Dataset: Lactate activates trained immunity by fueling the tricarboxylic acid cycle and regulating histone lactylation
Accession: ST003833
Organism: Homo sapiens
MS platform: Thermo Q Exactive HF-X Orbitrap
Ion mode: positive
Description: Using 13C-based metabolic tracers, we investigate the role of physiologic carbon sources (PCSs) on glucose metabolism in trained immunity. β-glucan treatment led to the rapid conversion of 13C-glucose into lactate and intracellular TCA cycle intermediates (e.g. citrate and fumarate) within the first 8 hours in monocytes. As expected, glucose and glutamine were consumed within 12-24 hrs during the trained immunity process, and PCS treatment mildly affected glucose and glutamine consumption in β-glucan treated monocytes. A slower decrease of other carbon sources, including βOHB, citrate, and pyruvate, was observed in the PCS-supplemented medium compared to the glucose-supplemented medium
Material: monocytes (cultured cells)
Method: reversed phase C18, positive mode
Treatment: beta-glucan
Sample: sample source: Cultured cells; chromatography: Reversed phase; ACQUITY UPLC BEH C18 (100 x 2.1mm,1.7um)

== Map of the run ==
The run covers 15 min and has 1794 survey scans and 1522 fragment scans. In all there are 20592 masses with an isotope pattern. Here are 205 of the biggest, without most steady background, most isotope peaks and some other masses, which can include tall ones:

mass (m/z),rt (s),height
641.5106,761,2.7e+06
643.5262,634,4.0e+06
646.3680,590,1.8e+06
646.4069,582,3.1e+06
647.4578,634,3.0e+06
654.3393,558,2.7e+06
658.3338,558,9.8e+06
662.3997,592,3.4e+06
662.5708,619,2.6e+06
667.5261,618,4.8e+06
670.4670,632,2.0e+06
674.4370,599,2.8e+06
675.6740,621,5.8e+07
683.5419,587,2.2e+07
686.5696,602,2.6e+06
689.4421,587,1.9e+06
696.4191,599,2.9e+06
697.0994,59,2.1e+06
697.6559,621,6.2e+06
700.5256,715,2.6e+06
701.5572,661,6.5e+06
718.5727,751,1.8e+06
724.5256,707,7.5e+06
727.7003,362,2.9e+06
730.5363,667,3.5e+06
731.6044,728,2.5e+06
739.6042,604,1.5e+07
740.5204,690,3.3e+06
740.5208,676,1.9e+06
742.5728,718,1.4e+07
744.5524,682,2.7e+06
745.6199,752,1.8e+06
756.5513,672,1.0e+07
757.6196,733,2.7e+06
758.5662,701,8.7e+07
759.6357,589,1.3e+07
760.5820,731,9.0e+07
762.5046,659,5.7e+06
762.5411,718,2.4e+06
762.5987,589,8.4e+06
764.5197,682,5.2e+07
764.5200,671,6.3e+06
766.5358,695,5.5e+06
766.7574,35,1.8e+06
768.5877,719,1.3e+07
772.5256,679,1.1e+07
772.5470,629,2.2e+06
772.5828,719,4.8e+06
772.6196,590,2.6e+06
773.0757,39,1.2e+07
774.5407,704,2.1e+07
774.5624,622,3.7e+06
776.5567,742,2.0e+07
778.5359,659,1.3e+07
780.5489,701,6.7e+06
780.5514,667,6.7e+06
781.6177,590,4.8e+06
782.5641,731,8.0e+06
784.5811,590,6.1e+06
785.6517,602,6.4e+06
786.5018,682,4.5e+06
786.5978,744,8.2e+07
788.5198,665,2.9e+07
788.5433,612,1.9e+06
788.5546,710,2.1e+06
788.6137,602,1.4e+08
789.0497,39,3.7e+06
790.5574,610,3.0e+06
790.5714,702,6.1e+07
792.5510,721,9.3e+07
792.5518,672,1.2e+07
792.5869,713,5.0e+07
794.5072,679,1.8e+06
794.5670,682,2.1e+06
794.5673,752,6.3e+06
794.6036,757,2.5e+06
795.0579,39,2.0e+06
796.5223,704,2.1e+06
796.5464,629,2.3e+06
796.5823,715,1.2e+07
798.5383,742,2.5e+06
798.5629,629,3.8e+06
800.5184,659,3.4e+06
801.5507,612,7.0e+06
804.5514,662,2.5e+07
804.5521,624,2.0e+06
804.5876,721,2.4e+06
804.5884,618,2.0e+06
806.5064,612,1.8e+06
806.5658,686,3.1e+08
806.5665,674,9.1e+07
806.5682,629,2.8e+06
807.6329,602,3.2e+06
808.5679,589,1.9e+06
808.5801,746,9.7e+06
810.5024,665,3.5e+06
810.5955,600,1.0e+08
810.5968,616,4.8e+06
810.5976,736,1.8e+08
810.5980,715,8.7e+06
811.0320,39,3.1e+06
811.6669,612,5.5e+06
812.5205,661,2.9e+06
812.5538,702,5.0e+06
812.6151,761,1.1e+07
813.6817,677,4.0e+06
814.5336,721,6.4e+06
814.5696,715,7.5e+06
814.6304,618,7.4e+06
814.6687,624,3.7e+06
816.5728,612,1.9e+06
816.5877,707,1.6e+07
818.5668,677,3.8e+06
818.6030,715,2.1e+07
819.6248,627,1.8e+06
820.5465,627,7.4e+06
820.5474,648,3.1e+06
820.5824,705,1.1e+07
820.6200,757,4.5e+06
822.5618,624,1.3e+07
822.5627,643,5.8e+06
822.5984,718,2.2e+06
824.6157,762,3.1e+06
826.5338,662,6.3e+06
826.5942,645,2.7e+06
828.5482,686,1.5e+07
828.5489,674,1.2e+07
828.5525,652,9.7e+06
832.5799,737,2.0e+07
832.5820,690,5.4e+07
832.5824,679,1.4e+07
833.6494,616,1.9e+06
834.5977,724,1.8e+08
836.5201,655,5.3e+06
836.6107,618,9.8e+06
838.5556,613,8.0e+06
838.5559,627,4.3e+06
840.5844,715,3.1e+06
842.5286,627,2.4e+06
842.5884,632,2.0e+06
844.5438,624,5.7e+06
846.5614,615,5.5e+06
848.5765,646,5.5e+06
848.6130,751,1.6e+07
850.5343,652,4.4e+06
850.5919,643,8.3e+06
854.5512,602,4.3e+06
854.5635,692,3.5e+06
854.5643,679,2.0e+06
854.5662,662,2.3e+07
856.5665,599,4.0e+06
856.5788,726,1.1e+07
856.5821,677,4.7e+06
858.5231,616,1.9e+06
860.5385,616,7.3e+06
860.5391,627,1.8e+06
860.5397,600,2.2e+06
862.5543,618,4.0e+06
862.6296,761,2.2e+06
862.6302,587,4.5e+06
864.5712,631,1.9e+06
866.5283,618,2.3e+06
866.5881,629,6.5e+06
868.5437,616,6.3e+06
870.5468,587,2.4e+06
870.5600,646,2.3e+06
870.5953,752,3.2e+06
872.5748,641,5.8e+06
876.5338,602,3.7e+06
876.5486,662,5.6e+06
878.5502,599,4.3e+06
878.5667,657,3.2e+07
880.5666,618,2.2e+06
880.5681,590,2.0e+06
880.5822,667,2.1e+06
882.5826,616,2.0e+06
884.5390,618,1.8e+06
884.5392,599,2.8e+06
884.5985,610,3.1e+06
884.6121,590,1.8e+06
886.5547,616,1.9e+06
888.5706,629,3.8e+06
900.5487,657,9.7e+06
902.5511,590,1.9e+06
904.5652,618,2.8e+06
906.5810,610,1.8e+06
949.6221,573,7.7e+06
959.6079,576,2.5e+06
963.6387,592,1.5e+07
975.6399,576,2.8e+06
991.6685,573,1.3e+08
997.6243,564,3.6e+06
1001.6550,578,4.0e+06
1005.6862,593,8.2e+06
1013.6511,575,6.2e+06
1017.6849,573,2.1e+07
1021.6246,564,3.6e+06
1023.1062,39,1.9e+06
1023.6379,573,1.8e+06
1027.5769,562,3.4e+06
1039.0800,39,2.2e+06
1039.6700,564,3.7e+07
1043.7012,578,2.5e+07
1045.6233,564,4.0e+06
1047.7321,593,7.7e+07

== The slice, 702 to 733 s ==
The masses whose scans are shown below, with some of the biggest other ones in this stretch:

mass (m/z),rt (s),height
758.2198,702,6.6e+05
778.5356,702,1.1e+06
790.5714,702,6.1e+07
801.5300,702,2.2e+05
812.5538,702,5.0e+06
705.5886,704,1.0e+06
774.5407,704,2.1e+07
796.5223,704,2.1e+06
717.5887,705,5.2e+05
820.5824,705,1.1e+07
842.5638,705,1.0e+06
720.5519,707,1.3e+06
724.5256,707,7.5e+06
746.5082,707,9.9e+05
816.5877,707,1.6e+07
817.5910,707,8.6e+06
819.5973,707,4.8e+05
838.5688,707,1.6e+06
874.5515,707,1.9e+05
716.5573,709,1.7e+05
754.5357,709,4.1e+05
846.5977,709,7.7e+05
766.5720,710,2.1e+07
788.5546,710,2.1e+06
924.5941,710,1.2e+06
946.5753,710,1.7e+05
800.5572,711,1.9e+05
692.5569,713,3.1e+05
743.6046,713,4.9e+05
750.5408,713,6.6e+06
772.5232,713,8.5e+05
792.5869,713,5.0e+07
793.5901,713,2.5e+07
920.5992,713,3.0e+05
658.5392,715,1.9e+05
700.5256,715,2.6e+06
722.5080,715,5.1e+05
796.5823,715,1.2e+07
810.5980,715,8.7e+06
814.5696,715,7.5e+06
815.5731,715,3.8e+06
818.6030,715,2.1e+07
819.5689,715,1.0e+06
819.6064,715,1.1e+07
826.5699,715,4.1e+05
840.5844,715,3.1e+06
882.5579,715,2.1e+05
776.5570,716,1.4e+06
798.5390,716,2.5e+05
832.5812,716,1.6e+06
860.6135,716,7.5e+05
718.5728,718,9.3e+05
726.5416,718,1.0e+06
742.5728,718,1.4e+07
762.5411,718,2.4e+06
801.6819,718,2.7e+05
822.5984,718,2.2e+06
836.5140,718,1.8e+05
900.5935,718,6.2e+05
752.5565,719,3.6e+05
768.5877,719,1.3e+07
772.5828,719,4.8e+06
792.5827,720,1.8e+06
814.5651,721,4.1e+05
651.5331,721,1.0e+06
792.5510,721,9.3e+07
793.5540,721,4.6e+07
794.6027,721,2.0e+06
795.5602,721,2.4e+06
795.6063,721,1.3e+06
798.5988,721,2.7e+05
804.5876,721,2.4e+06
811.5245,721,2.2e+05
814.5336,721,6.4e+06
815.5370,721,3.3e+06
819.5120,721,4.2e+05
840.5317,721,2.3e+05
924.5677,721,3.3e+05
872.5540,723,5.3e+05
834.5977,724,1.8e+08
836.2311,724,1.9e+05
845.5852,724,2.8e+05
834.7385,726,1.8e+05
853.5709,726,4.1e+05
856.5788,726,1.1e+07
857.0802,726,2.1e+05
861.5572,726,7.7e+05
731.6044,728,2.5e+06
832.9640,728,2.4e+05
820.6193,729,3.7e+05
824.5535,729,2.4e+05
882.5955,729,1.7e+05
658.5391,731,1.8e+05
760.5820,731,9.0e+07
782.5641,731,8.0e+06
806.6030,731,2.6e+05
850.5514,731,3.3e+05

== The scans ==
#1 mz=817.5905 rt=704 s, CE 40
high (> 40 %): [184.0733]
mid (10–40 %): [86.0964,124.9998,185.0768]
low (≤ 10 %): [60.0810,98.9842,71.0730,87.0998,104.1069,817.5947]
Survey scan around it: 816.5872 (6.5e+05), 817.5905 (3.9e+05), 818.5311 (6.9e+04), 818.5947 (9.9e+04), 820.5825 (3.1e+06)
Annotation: Ion formula probably C48H83NO7P+. Confidence 0.85. Likely class: Glycerophospholipids. What was isolated is the M+1 isotope of that ion.

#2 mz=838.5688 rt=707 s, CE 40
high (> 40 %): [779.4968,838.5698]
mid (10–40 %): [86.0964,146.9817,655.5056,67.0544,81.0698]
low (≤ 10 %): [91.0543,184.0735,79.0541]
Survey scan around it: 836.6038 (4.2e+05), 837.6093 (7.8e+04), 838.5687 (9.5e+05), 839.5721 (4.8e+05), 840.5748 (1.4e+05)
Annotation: Neutral losses: C3H9N to 779.4968. Assigned product ions: 779.4968 C45H73NaO7P+, 86.0964 C5H12N+. Tentatively the lipid PC O-40:8 (C48H82NO7P, [M+Na]+). Confidence 0.51.

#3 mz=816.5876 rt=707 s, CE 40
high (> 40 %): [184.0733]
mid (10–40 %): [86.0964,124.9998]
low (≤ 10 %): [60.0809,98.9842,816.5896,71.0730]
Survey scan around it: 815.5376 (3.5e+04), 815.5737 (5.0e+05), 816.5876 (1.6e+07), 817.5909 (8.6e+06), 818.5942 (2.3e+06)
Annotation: Comes out with scan 2, and the two masses fit one molecule, C48H82NO7P, as [M+Na]+ there and [M+H]+ here. [M+H]+ of PC O-40:8, C48H82NO7P (rule-based lipid annotation).

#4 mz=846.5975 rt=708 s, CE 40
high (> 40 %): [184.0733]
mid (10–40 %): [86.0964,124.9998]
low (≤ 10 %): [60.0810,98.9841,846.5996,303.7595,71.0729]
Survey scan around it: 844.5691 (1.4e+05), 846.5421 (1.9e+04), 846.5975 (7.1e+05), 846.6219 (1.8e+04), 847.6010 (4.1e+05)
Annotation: Ion formula probably C49H85NO8P+. Confidence 0.82. Likely class: Glycerophospholipids.

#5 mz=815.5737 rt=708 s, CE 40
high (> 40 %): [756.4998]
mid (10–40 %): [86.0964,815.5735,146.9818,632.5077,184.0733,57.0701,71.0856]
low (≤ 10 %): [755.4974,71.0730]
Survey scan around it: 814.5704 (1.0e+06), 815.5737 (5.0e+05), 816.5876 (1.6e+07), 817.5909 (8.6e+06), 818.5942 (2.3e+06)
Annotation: Neutral losses: C3H9N to 756.4998. Ion formula probably C46H82NNaO7P+. Confidence 0.89. Likely class: Glycerophospholipids. What was isolated is the M+1 isotope of that ion.

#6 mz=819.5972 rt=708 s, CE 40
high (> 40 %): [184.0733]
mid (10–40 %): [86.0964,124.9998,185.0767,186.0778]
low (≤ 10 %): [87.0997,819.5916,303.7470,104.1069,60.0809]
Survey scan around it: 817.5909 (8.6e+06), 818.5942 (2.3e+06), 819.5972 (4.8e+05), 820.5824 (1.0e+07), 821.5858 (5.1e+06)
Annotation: By mass alone: 104.1069 C5H14NO+, 86.0964 C5H12N+. No confident formula. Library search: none.

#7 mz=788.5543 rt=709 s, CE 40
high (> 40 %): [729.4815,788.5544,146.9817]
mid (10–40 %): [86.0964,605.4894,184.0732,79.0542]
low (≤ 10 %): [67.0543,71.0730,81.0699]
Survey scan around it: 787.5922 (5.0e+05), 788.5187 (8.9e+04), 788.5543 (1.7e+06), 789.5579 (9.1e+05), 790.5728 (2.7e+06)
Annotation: Neutral losses: C3H9N to 729.4815. Fragments: 729.4815 C41H71NaO7P+, 146.9817 C2H5NaO4P+, 86.0964 C5H12N+, 81.0699 C6H9+, 79.0542 C6H7+, 67.0543 C5H7+. Probably PC O-36:5, C44H80NO7P, as [M+Na]+. Confidence 0.78.

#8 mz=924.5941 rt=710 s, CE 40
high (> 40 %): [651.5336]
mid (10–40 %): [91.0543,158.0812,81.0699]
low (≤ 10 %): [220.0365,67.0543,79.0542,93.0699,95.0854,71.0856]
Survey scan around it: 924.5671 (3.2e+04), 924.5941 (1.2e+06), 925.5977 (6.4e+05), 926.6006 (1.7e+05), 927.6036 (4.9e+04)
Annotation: Assigned ions: 220.0365 C7H11NO5P+, 158.0812 C7H12NO3+, 91.0543 C7H7+, 81.0699 C6H9+. Ion formula probably C50H87NO12P+. Confidence 0.58.

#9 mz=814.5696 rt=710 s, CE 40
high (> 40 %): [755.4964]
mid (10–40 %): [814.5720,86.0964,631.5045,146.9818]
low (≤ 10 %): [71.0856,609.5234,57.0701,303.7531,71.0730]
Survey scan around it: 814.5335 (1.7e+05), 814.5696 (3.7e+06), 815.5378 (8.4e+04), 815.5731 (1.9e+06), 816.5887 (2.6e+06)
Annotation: Neutral losses: C3H9N to 755.4964. Fragments: 755.4964 C43H73NaO7P+, 146.9818 C2H5NaO4P+, 86.0964 C5H12N+. Probably PC O-38:6, C46H82NO7P, as [M+Na]+. Confidence 0.88.

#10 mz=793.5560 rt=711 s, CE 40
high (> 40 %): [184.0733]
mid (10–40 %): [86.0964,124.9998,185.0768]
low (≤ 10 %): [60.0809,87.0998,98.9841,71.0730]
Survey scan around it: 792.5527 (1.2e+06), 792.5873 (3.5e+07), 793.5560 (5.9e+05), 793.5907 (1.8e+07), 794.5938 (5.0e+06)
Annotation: Ion formula probably C45H79NO8P+. The spectrum may be mixed.

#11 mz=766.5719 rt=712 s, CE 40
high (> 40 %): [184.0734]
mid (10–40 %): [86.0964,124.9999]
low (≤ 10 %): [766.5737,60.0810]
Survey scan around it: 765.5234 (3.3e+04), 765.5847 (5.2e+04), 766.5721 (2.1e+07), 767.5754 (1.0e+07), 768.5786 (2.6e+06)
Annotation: Comes out with scan 7, and together they fit one molecule, C44H80NO7P, as [M+Na]+ there and [M+H]+ here. [M+H]+ of PC O-36:5, C44H80NO7P (rule-based lipid annotation).

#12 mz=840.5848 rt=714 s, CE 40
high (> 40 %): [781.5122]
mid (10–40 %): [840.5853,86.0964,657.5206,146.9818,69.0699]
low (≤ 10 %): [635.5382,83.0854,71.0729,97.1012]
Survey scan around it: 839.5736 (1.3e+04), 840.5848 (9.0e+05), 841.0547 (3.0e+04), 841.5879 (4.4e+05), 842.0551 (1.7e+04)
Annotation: Neutral losses: C3H9N to 781.5122. Assigned ions: 781.5122 C45H75NaO7P+, 146.9818 C2H5NaO4P+, 86.0964 C5H12N+, 69.0699 C5H9+. Probably PC O-40:7, C48H84NO7P, as [M+Na]+. Confidence 0.79.

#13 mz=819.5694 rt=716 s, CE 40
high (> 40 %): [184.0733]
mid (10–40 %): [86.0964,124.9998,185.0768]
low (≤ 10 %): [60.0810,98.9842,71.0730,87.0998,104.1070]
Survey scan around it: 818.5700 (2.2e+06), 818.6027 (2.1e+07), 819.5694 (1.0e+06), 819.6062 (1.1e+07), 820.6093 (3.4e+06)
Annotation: Ion formula probably C47H81NO8P+. The spectrum may be mixed.

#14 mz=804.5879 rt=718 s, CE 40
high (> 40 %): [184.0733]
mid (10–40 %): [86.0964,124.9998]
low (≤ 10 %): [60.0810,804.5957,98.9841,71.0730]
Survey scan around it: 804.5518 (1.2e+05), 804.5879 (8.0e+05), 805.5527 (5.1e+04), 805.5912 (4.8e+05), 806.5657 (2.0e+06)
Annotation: Assigned ions: 86.0964 C5H12N+, 60.0810 C3H10N+. Ion formula probably C47H83NO7P+. Confidence 0.58.

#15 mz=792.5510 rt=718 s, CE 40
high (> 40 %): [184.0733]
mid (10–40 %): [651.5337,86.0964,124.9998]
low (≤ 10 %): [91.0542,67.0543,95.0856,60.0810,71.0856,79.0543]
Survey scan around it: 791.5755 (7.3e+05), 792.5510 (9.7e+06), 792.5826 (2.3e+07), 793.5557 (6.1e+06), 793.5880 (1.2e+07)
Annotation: Neutral losses: C2H8NO4P to 651.5337. Assigned ions: 91.0542 C7H7+, 86.0964 C5H12N+. Ion formula probably C45H79NO8P+. Confidence 0.85. Likely class: Glycerophospholipids. The spectrum may be mixed.

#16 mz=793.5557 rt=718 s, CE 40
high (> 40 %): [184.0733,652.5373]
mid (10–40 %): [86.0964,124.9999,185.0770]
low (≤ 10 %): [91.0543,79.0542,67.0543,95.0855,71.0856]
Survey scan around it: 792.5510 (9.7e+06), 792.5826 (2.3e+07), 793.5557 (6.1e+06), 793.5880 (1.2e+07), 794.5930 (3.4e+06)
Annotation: Neutral losses: C2H8NO4P to 652.5373. Ion formula probably C45H79NO8P+. Confidence 0.83. Likely class: Glycerophospholipids. What was isolated is the M+1 isotope of that ion. The spectrum may be mixed.

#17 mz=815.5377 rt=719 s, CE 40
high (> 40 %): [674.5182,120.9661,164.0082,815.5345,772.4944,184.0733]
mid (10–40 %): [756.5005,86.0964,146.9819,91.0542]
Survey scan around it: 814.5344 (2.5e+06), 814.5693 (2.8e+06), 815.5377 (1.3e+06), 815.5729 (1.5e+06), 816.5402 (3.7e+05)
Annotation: Neutral losses: C2H8NO4P to 674.5182. Composition C45H78NNaO8P+; not identified further. Confidence 0.91. Likely class: Glycerophospholipids. What was isolated is the M+1 isotope of that ion. The spectrum may be mixed.

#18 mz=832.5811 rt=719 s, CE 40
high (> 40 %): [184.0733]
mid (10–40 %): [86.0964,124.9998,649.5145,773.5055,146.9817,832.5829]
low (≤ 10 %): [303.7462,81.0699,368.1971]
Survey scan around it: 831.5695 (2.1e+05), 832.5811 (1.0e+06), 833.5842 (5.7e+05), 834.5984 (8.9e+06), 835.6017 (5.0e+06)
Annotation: Assigned ions: 773.5055 C43H75NaO8P+, 86.0964 C5H12N+. Ion formula probably C46H84NNaO8P+. Confidence 0.57. Likely class: Glycerophospholipids.

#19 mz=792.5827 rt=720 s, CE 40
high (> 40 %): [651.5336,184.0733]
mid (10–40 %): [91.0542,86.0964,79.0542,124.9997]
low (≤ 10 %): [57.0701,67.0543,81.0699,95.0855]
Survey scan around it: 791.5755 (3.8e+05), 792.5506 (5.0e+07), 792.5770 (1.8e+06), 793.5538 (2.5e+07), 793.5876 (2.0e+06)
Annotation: By mass alone: 91.0542 C7H7+, 86.0964 C5H12N+, 79.0542 C6H7+, 67.0543 C5H7+, 57.0701 C4H9+. No confident formula. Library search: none. The spectrum may be mixed.

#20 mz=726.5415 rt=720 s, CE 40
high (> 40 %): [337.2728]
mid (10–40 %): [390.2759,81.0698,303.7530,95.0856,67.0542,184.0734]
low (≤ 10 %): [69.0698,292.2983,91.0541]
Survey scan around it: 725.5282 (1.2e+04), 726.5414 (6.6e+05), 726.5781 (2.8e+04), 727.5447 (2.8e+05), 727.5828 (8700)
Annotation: Fragment formulas: 390.2759 C20H41NO4P+, 337.2728 C21H37O3+, 81.0698 C6H9+. C41H77NO7P+; most likely C41H76NO7P as [M+H]+. No structure assigned. Confidence 0.91. Likely class: Glycerophospholipids.

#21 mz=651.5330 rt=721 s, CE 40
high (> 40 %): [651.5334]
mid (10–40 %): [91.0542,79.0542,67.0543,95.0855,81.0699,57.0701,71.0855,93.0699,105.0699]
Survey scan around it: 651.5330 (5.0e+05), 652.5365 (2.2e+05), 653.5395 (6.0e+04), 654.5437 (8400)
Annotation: Assigned product ions: 95.0855 C7H11+, 91.0542 C7H7+, 79.0542 C6H7+, 67.0543 C5H7+. Ion formula probably C43H71O4+.

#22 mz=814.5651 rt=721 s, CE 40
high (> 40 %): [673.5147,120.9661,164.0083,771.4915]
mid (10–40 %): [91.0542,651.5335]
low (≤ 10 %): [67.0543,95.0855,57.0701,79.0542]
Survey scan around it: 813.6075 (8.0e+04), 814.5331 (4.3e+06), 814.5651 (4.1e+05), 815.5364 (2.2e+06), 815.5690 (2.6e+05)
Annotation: Tentatively the lipid PC O-38:6 (C46H82NO7P, [M+Na]+). This scan alone may not settle the call. Confidence 0.67. The spectrum may be mixed.

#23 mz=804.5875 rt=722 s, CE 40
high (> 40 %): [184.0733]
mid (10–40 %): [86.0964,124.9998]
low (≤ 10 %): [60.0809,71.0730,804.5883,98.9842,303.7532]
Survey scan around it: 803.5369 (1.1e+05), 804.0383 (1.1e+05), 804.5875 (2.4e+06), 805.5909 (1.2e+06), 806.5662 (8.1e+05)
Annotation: Ion formula probably C47H83NO7P+. Confidence 0.58.

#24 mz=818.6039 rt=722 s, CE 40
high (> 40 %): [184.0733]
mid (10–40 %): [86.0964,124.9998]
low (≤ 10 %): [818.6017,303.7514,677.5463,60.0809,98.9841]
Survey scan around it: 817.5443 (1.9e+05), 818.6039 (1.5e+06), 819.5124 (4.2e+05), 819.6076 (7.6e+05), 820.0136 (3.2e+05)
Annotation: Appears at about the same time as scan 12, and together they fit one molecule, C48H84NO7P, as [M+Na]+ there and [M+H]+ here. [M+H]+ of PC O-40:7, C48H84NO7P (rule-based lipid annotation).

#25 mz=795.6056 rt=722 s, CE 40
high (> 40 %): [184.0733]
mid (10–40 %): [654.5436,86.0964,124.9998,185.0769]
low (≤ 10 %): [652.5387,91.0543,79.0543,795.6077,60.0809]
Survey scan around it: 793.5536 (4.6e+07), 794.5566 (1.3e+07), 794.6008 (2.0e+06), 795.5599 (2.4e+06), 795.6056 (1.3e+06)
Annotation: Probably PC O-38:5, C46H84NO7P, as [M+H]+. What was isolated is the M+1 isotope of that ion. Confidence 0.88. The spectrum may be mixed.

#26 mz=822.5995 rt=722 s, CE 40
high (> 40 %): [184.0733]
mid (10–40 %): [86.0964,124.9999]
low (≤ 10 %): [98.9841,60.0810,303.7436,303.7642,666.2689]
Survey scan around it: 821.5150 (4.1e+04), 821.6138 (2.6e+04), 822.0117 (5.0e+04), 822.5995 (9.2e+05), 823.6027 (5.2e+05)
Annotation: Peaks explained: 98.9841 H4O4P+, 86.0964 C5H12N+. Composition C47H85NO8P+; not identified further. Confidence 0.99. Likely class: Glycerophospholipids.

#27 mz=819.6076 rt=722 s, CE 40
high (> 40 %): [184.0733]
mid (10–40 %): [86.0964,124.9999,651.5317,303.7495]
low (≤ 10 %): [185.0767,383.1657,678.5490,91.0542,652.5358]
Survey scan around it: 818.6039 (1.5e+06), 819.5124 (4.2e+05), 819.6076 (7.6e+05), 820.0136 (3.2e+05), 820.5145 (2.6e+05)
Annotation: Probably PC O-40:7, C48H84NO7P, as [M+H]+. What was isolated is the M+1 isotope of that ion. Confidence 0.85. The spectrum may be mixed.

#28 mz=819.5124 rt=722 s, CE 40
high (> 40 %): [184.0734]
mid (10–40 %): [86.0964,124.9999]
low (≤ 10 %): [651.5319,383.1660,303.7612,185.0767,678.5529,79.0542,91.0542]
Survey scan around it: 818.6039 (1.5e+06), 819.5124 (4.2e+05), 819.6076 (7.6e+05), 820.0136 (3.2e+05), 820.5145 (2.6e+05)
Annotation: By mass alone: 86.0964 C5H12N+, 79.0542 C6H7+. No confident formula. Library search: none. The spectrum may be mixed.

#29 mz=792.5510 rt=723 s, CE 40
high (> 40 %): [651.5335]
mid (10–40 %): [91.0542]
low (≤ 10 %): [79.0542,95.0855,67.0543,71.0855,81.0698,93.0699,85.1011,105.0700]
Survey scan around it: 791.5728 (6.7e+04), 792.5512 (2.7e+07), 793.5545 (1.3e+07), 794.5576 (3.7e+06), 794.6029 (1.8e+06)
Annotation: Peaks explained: 95.0855 C7H11+, 91.0542 C7H7+, 81.0698 C6H9+, 79.0542 C6H7+, 71.0855 C5H11+, 67.0543 C5H7+. Lipid: PE 40:6 (C45H78NO8P, [M+H]+).

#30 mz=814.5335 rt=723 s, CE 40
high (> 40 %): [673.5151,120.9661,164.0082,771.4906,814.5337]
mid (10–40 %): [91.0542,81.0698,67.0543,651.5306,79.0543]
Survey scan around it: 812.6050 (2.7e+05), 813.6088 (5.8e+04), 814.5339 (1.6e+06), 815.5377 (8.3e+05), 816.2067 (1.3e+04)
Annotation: Comes out with scan 29, and the two masses fit one molecule, C45H78NO8P, as [M+H]+ there and [M+Na]+ here. So this ion is probably C45H78NNaO8P+.

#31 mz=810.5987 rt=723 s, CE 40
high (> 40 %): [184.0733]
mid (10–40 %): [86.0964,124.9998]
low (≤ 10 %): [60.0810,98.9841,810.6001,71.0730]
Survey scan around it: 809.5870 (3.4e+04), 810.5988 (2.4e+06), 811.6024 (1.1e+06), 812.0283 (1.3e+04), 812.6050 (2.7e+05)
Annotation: Appears at about the same time as scan 18, and the two masses fit one molecule, C46H84NO8P, as [M+Na]+ there and [M+H]+ here. phosphatidylcholine; PC 38:4; C46H84NO8P; [M+H]+.

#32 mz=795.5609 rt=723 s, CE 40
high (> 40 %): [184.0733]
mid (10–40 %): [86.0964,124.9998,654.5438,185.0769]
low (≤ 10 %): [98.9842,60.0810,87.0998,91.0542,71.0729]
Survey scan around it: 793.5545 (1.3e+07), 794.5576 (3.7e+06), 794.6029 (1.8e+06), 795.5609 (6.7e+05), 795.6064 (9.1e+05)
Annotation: By mass alone: 86.0964 C5H12N+. No confident formula. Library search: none. The spectrum may be mixed.

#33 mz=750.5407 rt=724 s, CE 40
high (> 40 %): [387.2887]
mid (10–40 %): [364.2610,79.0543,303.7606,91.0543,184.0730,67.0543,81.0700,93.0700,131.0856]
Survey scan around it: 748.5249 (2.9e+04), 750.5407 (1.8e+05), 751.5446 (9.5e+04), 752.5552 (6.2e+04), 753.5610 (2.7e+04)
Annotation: Peaks explained: 387.2887 C25H39O3+, 364.2610 C18H39NO4P+, 91.0543 C7H7+, 81.0700 C6H9+, 79.0543 C6H7+, 67.0543 C5H7+. Composition C43H77NO7P+; not identified further. Confidence 0.99. Likely class: Glycerophospholipids.

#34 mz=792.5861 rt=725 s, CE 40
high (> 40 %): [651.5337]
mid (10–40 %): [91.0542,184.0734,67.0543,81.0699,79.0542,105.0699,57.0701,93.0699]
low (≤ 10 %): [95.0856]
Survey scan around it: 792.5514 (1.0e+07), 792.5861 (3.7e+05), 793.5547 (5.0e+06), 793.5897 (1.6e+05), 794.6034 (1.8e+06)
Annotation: This mass peaks at the same time as that of scan 9, and the two masses fit one molecule, C46H82NO7P, as [M+Na]+ there and [M+H]+ here. Assigned product ions: 91.0542 C7H7+, 81.0699 C6H9+, 67.0543 C5H7+. Tentatively the lipid PC O-38:6 (C46H82NO7P, [M+H]+). Confidence 0.68. The spectrum may be mixed.

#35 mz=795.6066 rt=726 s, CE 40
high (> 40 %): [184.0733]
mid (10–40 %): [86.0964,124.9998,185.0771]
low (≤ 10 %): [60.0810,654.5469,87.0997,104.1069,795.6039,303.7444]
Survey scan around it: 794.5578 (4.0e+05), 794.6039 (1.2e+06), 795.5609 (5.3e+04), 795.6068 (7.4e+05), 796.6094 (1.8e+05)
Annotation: Probably PC O-38:5, C46H84NO7P, as [M+H]+. What was isolated is the M+1 isotope of that ion. Confidence 0.88.

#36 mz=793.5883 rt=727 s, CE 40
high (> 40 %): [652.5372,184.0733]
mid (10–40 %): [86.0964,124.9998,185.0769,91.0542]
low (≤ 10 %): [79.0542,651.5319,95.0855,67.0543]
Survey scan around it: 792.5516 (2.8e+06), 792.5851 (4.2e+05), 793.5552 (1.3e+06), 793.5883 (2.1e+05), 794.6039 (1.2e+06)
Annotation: By mass alone: 95.0855 C7H11+, 91.0542 C7H7+, 86.0964 C5H12N+, 79.0542 C6H7+, 67.0543 C5H7+. No confident formula. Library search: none. The spectrum may be mixed.

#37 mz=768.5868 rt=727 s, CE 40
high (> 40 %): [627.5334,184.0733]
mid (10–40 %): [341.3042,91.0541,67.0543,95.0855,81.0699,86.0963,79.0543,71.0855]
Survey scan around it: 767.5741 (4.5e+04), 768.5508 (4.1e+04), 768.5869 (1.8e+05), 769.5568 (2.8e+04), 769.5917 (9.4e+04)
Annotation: Fragment formulas: 627.5334 C41H71O4+, 341.3042 C21H41O3+. Level 3: PC O-36:4 | C44H82NO7P | [M+H]+. Only the total of carbons and double bonds is known.

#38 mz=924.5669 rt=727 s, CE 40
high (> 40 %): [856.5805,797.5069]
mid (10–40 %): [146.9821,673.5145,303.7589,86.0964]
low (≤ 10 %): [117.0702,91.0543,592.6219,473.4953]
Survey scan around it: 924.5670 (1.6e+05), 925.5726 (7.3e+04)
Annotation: By mass alone: 117.0702 C9H9+, 91.0543 C7H7+, 86.0964 C5H12N+. No confident formula. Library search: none.

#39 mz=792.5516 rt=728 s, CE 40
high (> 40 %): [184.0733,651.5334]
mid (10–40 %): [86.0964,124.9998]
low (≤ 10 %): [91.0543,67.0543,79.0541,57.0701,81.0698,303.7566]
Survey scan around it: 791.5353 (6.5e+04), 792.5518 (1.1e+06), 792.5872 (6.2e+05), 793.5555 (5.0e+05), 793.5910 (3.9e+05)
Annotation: Neutral losses: C2H8NO4P to 651.5334. Assigned product ions: 91.0543 C7H7+, 86.0964 C5H12N+, 81.0698 C6H9+, 79.0541 C6H7+, 67.0543 C5H7+, 57.0701 C4H9+. Ion formula probably C45H79NO8P+. Confidence 0.85. Likely class: Glycerophospholipids.

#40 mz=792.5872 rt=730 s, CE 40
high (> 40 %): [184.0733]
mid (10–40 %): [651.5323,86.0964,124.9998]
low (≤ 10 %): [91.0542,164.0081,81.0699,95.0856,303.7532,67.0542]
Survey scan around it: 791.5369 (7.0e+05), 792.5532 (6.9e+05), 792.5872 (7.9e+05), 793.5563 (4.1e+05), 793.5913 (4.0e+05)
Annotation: This mass peaks at the same time as that of scan 9, and the two masses fit one molecule, C46H82NO7P, as [M+Na]+ there and [M+H]+ here. Assigned ions: 91.0542 C7H7+, 86.0964 C5H12N+, 81.0699 C6H9+. Probably PC O-38:6, C46H82NO7P, as [M+H]+. Confidence 0.88.

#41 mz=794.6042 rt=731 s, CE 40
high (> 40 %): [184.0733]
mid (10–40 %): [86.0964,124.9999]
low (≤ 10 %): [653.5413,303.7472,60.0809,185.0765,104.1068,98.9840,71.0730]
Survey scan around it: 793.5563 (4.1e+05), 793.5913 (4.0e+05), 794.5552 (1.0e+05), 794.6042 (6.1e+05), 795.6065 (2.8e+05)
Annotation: Fragments: 86.0964 C5H12N+, 60.0809 C3H10N+. Level 3: PC O-38:5 | C46H84NO7P | [M+H]+.

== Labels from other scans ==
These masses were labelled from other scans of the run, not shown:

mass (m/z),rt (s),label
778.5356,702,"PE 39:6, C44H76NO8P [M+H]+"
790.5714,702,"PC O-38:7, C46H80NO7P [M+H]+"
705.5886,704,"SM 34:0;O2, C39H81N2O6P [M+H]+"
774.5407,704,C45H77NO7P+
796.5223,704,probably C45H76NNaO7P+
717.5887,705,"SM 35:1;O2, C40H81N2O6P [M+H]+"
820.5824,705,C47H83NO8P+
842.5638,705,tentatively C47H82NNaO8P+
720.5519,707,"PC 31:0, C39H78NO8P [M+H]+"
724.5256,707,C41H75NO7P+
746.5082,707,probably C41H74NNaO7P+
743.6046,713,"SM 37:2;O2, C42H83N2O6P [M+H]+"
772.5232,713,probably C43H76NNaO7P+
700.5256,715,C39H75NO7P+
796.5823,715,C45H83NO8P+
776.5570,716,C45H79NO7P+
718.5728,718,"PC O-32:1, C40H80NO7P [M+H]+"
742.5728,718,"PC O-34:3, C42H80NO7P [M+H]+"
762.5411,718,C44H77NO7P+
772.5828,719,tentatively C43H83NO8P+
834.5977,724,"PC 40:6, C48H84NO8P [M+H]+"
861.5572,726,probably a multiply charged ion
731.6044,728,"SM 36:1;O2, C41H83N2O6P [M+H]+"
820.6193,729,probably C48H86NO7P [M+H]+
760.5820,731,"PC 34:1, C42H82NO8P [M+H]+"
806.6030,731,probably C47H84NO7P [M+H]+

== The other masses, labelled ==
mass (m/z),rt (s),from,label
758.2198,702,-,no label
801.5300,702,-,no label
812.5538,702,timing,probably [M+Na]+ of the molecule that gives 790.5714 (PC O-38:7)
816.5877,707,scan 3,"PC O-40:8, C48H82NO7P [M+H]+"
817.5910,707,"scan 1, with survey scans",probably an isotope peak of 816.5877
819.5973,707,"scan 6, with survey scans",probably an isotope peak of 816.5877
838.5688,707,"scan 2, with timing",probably [M+Na]+ of the molecule that gives 816.5877 (PC O-40:8)
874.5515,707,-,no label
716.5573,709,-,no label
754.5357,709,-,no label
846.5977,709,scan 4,tentatively C49H85NO8P+
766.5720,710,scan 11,"PC O-36:5, C44H80NO7P [M+H]+"
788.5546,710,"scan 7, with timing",probably [M+Na]+ of the molecule that gives 766.5720 (PC O-36:5)
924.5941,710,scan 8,tentatively C50H87NO12P+
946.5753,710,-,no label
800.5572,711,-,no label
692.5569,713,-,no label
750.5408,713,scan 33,C43H77NO7P+
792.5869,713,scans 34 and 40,"likely PC O-38:6, C46H82NO7P [M+H]+"
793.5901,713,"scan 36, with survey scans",probably an isotope peak of 792.5869
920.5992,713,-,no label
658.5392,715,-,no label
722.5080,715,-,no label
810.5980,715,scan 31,"PC 38:4, C46H84NO8P [M+H]+"
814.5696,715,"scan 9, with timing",probably [M+Na]+ of the molecule that gives 792.5869 (likely PC O-38:6)
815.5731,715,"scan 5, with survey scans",probably an isotope peak of 814.5696
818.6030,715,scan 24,"PC O-40:7, C48H84NO7P [M+H]+"
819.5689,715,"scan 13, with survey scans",probably an isotope peak of 818.5677
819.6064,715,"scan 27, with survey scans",probably an isotope peak of 818.6030
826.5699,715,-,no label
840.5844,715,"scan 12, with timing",probably [M+Na]+ of the molecule that gives 818.6030 (PC O-40:7)
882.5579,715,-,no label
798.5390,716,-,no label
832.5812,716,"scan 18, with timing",probably [M+Na]+ of the molecule that gives 810.5980 (PC 38:4)
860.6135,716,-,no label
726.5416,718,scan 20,probably C41H76NO7P [M+H]+
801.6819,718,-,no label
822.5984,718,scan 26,C47H85NO8P+
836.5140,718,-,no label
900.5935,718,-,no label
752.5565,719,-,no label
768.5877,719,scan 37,"PC O-36:4, C44H82NO7P [M+H]+"
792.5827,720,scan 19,no label
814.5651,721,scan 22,"tentatively PC O-38:6, C46H82NO7P [M+Na]+ (the spectrum may be mixed)"
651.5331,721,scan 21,tentatively C43H71O4+
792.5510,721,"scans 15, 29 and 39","PE 40:6, C45H78NO8P [M+H]+"
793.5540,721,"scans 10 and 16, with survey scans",probably an isotope peak of 792.5510
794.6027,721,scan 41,"PC O-38:5, C46H84NO7P [M+H]+"
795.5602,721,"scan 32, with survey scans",probably an isotope peak of 792.5510
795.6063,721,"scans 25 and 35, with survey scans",probably an isotope peak of 794.6027
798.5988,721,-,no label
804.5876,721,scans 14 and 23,tentatively C47H83NO7P+
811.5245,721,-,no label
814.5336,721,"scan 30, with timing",probably [M+Na]+ of the molecule that gives 792.5510 (PE 40:6)
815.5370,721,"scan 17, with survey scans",probably an isotope peak of 814.5336
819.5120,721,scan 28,no label
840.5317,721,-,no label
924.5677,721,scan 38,no label
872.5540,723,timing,probably [M+K]+ of the molecule that gives 834.5977 (PC 40:6)
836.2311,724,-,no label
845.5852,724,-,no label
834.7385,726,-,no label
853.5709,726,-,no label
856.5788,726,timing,probably [M+Na]+ of the molecule that gives 834.5977 (PC 40:6)
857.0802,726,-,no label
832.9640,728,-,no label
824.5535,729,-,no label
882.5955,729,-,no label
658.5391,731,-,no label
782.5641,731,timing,probably [M+Na]+ of the molecule that gives 760.5820 (PC 34:1)
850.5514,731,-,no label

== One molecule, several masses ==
- At 702 s, 2 masses probably come from one molecule, PC O-38:7 (C46H80NO7P): 790.5714 [M+H]+ and 812.5538 [M+Na]+.
- At 707 s, 2 masses probably come from one molecule, PC O-40:8 (C48H82NO7P): 816.5877 [M+H]+ and 838.5688 [M+Na]+.
- At 710 s, 2 masses probably come from one molecule, PC O-36:5 (C44H80NO7P): 766.5720 [M+H]+ and 788.5546 [M+Na]+.
- At 713 s, 2 masses probably come from one molecule, likely PC O-38:6 (C46H82NO7P): 792.5869 [M+H]+ and 814.5696 [M+Na]+.
- At 715 s, 2 masses probably come from one molecule, PC O-40:7 (C48H84NO7P): 818.6030 [M+H]+ and 840.5844 [M+Na]+.
- At 715 s, 2 masses probably come from one molecule, PC 38:4 (C46H84NO8P): 810.5980 [M+H]+ and 832.5812 [M+Na]+.
- At 721 s, 2 masses probably come from one molecule, PE 40:6 (C45H78NO8P): 792.5510 [M+H]+ and 814.5336 [M+Na]+.
- At 724 s, 3 masses probably come from one molecule, PC 40:6 (C48H84NO8P): 834.5977 [M+H]+, 856.5788 [M+Na]+ and 872.5540 [M+K]+.
- At 731 s, 2 masses probably come from one molecule, PC 34:1 (C42H82NO8P): 760.5820 [M+H]+ and 782.5641 [M+Na]+.